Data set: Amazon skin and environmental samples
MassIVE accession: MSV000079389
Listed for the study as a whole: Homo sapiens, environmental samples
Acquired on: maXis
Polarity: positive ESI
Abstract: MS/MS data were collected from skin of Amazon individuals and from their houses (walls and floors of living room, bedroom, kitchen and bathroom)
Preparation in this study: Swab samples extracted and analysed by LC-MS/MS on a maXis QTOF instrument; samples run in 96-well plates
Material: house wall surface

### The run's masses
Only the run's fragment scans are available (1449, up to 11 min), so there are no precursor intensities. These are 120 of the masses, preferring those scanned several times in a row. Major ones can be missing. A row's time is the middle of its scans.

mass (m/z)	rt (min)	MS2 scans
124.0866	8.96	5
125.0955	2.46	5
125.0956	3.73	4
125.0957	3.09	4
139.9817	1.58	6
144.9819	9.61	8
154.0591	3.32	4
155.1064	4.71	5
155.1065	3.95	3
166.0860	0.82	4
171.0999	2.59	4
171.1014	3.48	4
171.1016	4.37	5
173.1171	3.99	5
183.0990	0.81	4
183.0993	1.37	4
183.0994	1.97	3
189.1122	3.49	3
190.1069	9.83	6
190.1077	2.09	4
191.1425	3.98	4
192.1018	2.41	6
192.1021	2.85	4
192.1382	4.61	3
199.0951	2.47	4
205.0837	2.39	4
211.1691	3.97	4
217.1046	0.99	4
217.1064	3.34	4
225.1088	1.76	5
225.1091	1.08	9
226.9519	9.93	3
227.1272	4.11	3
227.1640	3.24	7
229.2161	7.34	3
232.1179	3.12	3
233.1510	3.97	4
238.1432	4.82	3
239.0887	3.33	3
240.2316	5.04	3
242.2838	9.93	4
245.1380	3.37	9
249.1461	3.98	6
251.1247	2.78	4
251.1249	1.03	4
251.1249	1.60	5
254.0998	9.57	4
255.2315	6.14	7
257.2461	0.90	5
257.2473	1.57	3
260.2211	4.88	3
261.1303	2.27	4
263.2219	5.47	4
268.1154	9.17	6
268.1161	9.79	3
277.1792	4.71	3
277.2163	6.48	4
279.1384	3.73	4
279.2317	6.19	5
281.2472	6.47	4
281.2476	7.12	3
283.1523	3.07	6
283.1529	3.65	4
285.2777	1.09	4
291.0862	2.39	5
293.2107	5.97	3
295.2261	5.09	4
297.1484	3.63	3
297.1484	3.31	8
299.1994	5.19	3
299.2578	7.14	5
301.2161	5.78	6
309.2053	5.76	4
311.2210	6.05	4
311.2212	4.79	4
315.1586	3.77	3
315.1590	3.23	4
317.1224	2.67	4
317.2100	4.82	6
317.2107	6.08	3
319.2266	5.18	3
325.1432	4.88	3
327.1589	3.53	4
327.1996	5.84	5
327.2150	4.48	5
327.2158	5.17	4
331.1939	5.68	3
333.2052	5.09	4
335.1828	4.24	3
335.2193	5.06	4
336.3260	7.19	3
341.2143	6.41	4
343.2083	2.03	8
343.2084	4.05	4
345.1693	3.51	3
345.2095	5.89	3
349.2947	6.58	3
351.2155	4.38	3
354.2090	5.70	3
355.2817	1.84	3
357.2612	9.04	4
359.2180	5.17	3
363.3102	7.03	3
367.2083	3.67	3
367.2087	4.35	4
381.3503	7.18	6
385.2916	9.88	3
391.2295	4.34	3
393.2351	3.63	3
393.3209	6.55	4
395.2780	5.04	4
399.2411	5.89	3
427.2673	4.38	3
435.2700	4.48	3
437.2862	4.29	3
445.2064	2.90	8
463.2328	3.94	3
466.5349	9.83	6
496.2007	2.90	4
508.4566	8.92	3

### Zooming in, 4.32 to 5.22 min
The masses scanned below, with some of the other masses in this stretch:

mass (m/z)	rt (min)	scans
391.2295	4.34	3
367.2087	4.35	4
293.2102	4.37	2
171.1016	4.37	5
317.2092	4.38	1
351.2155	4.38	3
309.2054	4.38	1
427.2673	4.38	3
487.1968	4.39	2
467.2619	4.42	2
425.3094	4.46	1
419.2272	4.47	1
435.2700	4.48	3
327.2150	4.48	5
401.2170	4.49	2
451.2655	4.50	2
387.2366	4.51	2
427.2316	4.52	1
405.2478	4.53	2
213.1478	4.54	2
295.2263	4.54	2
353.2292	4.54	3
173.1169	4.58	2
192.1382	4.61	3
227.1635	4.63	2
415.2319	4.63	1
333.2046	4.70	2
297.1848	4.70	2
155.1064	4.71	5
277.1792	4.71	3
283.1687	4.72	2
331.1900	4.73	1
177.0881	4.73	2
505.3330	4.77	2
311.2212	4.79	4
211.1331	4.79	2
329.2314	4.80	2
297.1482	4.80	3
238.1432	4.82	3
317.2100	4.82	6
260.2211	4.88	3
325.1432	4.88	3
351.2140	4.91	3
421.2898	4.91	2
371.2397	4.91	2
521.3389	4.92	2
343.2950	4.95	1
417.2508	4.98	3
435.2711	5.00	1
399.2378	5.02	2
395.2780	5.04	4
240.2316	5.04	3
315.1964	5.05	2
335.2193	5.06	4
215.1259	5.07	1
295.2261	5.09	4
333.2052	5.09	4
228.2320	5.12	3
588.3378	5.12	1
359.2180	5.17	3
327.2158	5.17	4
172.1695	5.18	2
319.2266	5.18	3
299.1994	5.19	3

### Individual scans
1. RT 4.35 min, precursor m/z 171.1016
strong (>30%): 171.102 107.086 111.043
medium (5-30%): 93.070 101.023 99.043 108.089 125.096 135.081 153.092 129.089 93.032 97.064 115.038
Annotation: Ion formula C9H15O3+; adduct and structure open.
Peaks:
m/z 93.070 C7H9+
m/z 97.064 C6H9O+
m/z 99.043 C5H7O2+
m/z 101.023 C4H5O3+
m/z 107.086 C8H11+
m/z 111.043 C6H7O2+
m/z 115.038 C5H7O3+
m/z 125.096 C8H13O+
m/z 135.081 C9H11O+
m/z 171.102 C9H15O3+ (precursor)

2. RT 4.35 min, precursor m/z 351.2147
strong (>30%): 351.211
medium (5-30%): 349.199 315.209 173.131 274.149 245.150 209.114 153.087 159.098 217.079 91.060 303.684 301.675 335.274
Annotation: Unknown.

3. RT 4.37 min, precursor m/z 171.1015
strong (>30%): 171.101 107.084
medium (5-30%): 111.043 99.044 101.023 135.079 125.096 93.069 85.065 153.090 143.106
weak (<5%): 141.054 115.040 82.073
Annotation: Ion C9H15O3+, likely [M+H]+ of C9H14O3; structure open.
Peaks:
m/z 85.065 C5H9O+
m/z 93.069 C7H9+
m/z 99.044 C5H7O2+
m/z 101.023 C4H5O3+
m/z 115.040 C5H7O3+
m/z 125.096 C8H13O+
m/z 141.054 C7H9O3+
m/z 143.106 C8H15O2+
m/z 153.090 C9H13O2+
m/z 171.101 C9H15O3+ (precursor)

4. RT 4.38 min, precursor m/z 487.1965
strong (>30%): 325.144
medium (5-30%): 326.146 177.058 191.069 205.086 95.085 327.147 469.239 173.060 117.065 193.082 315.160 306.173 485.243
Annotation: Ion formula probably C26H31O9+.
Peaks:
m/z 95.085 C7H11+
m/z 173.060 C11H9O2+
m/z 191.069 C11H11O3+
m/z 205.086 C12H13O3+
m/z 315.160 C19H23O4+
m/z 325.144 C20H21O4+

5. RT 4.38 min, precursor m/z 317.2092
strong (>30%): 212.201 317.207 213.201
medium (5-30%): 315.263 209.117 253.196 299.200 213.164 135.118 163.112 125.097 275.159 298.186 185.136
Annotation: Ion formula C18H30NaO3+; adduct and structure open. This ion alone may not settle the call. Much of the strong signal is not assigned to this ion.

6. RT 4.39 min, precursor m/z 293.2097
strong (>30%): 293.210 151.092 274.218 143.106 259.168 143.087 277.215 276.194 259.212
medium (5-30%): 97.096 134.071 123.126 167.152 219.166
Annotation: Ion formula probably C18H29O3+. This scan alone may not settle the call. Much of the strong signal is not assigned to this ion.

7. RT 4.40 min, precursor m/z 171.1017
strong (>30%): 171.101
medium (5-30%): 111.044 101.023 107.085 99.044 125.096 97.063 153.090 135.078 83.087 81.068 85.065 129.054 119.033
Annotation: Ion C9H15O3+, likely [M+H]+ of C9H14O3; structure open.
Peaks:
m/z 85.065 C5H9O+
m/z 99.044 C5H7O2+
m/z 101.023 C4H5O3+
m/z 107.085 C8H11+
m/z 111.044 C6H7O2+
m/z 125.096 C8H13O+
m/z 129.054 C6H9O3+
m/z 171.101 C9H15O3+ (precursor)

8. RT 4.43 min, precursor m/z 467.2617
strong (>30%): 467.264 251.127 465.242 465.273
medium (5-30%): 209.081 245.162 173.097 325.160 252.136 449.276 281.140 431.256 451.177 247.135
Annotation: Ion formula probably C25H39O8+. This scan alone may not settle the call.

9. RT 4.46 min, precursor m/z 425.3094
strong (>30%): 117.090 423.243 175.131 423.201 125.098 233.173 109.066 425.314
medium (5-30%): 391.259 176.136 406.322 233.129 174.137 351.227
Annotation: Ion formula probably C21H45O8+. This scan alone may not settle the call. Much of the strong signal is not assigned to this ion.

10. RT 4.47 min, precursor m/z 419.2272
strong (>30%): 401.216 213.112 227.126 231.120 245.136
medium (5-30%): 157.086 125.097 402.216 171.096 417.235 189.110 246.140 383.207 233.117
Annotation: Ranked ion formulas (unconfirmed): C19H32N4NaO5+, score 0.09. Mass differences fit H2O to 401.216, 2 H2O to 383.207. By mass alone: 125.097 C8H13O+.

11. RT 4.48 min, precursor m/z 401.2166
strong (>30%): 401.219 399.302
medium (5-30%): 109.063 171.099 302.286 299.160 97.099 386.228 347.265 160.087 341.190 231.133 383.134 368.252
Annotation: Ion formula probably C20H33O8+. This scan alone may not settle the call. Much of the strong signal is not assigned to this ion.

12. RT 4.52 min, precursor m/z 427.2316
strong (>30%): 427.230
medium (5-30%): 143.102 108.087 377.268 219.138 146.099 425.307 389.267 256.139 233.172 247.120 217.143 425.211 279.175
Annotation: Ion formula C20H36NaO8+; adduct and structure open. This ion alone may not settle the call.

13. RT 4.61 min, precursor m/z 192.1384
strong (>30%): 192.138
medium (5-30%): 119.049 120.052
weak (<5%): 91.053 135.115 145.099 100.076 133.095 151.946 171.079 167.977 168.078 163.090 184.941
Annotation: Ion formula C12H18NO+; adduct and structure open. Likely class: Benzene and substituted derivatives.
Peaks:
m/z 100.076 C5H10NO+
m/z 119.049 C8H7O+
m/z 192.138 C12H18NO+ (precursor)

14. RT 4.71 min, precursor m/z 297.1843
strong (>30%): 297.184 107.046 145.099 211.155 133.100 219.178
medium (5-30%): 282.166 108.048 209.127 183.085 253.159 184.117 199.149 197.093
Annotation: Ion formula C20H25O2+; adduct and structure open. This scan alone may not settle the call. Much of the strong signal is not assigned to this ion.

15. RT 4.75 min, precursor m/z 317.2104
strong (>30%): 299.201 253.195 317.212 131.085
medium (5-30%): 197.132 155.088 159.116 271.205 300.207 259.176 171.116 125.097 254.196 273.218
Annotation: Ion formula C20H29O3+; adduct and structure open.
Peaks:
m/z 125.097 C8H13O+
m/z 131.085 C10H11+
m/z 159.116 C12H15+
m/z 171.116 C13H15+
m/z 197.132 C15H17+
m/z 253.195 C19H25+
m/z 271.205 C19H27O+
m/z 299.201 C20H27O2+
m/z 300.207 C20H28O2+•
m/z 317.212 C20H29O3+ (precursor)
Candidates for C20H28O3 [M+H]+, with the chance of each:
0.09 CC(C)(O)c1ccc2c(c1)CCC1C(C)(C(=O)O)CCCC21C
0.04 CC(C)c1ccc2c(c1)C(O)CC1C(C)(C(=O)O)CCCC21C
0.87 none of these

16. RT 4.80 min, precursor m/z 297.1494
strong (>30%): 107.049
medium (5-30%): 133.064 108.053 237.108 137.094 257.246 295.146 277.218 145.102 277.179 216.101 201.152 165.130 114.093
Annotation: Ion formula C19H21O3+; adduct and structure open.
Peaks:
m/z 107.049 C7H7O+
m/z 133.064 C9H9O+
m/z 145.102 C11H13+
Candidates for C19H20O3 [M+H]+, with the chance of each:
0.18 Platyphyllenone, O=C(C=CCCc1ccc(O)cc1)CCc1ccc(O)cc1
0.82 none of these

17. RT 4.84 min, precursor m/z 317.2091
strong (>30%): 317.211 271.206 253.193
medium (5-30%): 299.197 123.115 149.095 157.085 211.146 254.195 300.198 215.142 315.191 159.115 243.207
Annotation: Mass differences fit H2O to 299.197, CH2O2 + H2O to 253.193.

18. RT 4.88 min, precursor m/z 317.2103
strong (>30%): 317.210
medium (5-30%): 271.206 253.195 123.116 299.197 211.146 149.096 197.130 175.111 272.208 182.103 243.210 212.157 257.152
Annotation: Ion formula C20H29O3+; adduct and structure open.
Peaks:
m/z 123.116 C9H15+
m/z 149.096 C10H13O+
m/z 175.111 C12H15O+
m/z 212.157 C16H20+•
m/z 243.210 C18H27+
m/z 253.195 C19H25+
m/z 271.206 C19H27O+
m/z 317.210 C20H29O3+ (precursor)

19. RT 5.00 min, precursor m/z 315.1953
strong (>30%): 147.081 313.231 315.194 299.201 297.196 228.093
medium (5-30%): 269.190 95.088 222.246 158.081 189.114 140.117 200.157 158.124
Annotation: Ion formula C20H27O3+; adduct and structure open. Much of the strong signal is not assigned to this ion.

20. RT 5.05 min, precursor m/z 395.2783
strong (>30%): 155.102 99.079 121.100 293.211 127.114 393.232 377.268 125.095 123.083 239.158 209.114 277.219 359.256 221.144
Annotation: Ion formula probably C23H39O5+. Much of the strong signal is not assigned to this ion.

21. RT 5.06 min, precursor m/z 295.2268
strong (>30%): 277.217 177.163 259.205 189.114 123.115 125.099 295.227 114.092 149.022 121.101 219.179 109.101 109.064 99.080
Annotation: Ion formula C18H31O3+; adduct and structure open.

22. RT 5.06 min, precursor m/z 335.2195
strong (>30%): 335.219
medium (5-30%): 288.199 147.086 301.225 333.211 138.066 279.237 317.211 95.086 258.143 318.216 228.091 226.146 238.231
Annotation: Ion formula probably C18H32NaO4+. This scan alone may not settle the call.

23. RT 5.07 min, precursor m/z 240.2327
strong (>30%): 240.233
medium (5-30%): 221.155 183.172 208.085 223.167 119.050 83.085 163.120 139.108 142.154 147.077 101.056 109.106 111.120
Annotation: Ion formula probably C15H30NO+. Much of the strong signal is not assigned to this ion.

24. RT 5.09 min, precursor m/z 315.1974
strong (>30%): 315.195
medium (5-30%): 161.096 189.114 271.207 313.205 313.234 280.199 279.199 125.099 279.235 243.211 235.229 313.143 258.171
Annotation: Ion formula probably C20H27O3+. This scan alone may not settle the call.

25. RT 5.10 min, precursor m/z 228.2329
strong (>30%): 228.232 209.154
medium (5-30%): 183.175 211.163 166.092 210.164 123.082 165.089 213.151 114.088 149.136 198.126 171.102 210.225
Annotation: Ion formula probably C14H30NO+.

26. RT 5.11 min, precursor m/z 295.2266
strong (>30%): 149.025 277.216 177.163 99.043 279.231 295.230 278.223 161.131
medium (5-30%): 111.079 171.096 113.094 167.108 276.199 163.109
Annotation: Ion formula C18H31O3+; adduct and structure open.

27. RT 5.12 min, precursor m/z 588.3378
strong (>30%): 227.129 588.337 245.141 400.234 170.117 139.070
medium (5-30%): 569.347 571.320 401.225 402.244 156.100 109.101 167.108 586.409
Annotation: By mass alone: 167.108 C10H15O2+, 109.101 C8H13+.

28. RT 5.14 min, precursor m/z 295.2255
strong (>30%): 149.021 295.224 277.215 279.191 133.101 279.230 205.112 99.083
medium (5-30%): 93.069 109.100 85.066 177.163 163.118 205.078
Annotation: Mass differences fit H2O to 277.215. By mass alone: 133.101 C10H13+, 109.100 C8H13+, 85.066 C5H9O+.

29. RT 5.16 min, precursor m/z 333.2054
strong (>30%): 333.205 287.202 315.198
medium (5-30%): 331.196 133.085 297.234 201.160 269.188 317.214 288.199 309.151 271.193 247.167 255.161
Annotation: Ion C20H29O4+, likely [M+H]+ of C20H28O4; structure open.

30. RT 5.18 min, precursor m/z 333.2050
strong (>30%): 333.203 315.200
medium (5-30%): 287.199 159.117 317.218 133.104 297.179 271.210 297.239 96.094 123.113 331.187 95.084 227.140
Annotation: Mass differences fit CH2O2 to 287.199. By mass alone: 159.117 C12H15+.

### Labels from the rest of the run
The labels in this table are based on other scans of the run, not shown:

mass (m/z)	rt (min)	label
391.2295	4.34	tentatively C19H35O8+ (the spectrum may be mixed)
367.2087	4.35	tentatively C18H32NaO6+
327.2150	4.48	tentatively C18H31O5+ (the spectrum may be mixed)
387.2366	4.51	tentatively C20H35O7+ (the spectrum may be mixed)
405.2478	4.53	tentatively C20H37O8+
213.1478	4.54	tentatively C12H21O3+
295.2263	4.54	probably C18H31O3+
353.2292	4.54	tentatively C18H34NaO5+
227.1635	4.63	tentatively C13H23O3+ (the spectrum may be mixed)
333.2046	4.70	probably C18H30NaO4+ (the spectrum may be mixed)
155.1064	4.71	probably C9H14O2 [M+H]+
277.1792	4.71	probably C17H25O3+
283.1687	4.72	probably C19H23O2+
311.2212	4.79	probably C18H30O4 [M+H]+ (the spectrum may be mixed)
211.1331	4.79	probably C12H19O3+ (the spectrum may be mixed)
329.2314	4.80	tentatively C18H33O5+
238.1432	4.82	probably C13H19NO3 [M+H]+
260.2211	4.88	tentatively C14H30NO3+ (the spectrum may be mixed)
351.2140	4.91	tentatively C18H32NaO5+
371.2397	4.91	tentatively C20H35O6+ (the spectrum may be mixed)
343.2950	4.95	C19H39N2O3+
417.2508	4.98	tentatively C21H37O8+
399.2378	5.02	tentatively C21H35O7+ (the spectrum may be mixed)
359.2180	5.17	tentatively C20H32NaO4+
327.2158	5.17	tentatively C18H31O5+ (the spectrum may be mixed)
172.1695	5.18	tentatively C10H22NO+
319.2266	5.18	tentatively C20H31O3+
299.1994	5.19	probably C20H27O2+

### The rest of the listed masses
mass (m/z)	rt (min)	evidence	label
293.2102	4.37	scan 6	tentatively C18H29O3+ (the spectrum may be mixed)
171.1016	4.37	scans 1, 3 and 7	probably C9H14O3 [M+H]+
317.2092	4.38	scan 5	probably C18H30NaO3+ (the spectrum may be mixed)
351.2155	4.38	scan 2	unknown
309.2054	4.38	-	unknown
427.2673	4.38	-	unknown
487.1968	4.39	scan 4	tentatively C26H31O9+
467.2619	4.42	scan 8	tentatively C25H39O8+
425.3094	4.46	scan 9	tentatively C21H45O8+ (the spectrum may be mixed)
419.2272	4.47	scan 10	unknown
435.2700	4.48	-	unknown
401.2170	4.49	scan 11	tentatively C20H33O8+ (the spectrum may be mixed)
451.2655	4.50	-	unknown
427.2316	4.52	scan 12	probably C20H36NaO8+
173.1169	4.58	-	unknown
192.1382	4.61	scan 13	C12H18NO+
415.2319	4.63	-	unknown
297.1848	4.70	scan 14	probably C20H25O2+ (the spectrum may be mixed)
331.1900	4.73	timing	probably [2M+Na]+ of the molecule that gives 155.1064 (C9H14O2)
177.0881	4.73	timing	probably [M+Na]+ of the molecule that gives 155.1064 (C9H14O2)
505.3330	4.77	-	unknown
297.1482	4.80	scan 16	C19H21O3+
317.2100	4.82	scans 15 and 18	C20H29O3+
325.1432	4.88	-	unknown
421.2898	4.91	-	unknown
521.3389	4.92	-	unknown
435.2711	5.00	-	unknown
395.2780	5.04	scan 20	tentatively C23H39O5+ (the spectrum may be mixed)
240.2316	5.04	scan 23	tentatively C15H30NO+ (the spectrum may be mixed)
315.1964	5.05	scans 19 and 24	probably C20H27O3+ (the spectrum may be mixed)
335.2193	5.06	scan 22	tentatively C18H32NaO4+
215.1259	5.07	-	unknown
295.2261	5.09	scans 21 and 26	probably C18H31O3+
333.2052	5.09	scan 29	probably C20H28O4 [M+H]+
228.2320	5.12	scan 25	tentatively C14H30NO+
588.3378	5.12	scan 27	unknown

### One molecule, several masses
- At 4.71 min, 3 masses probably come from one molecule, C9H14O2: 155.1064 [M+H]+, 177.0881 [M+Na]+ and 331.1900 [2M+Na]+.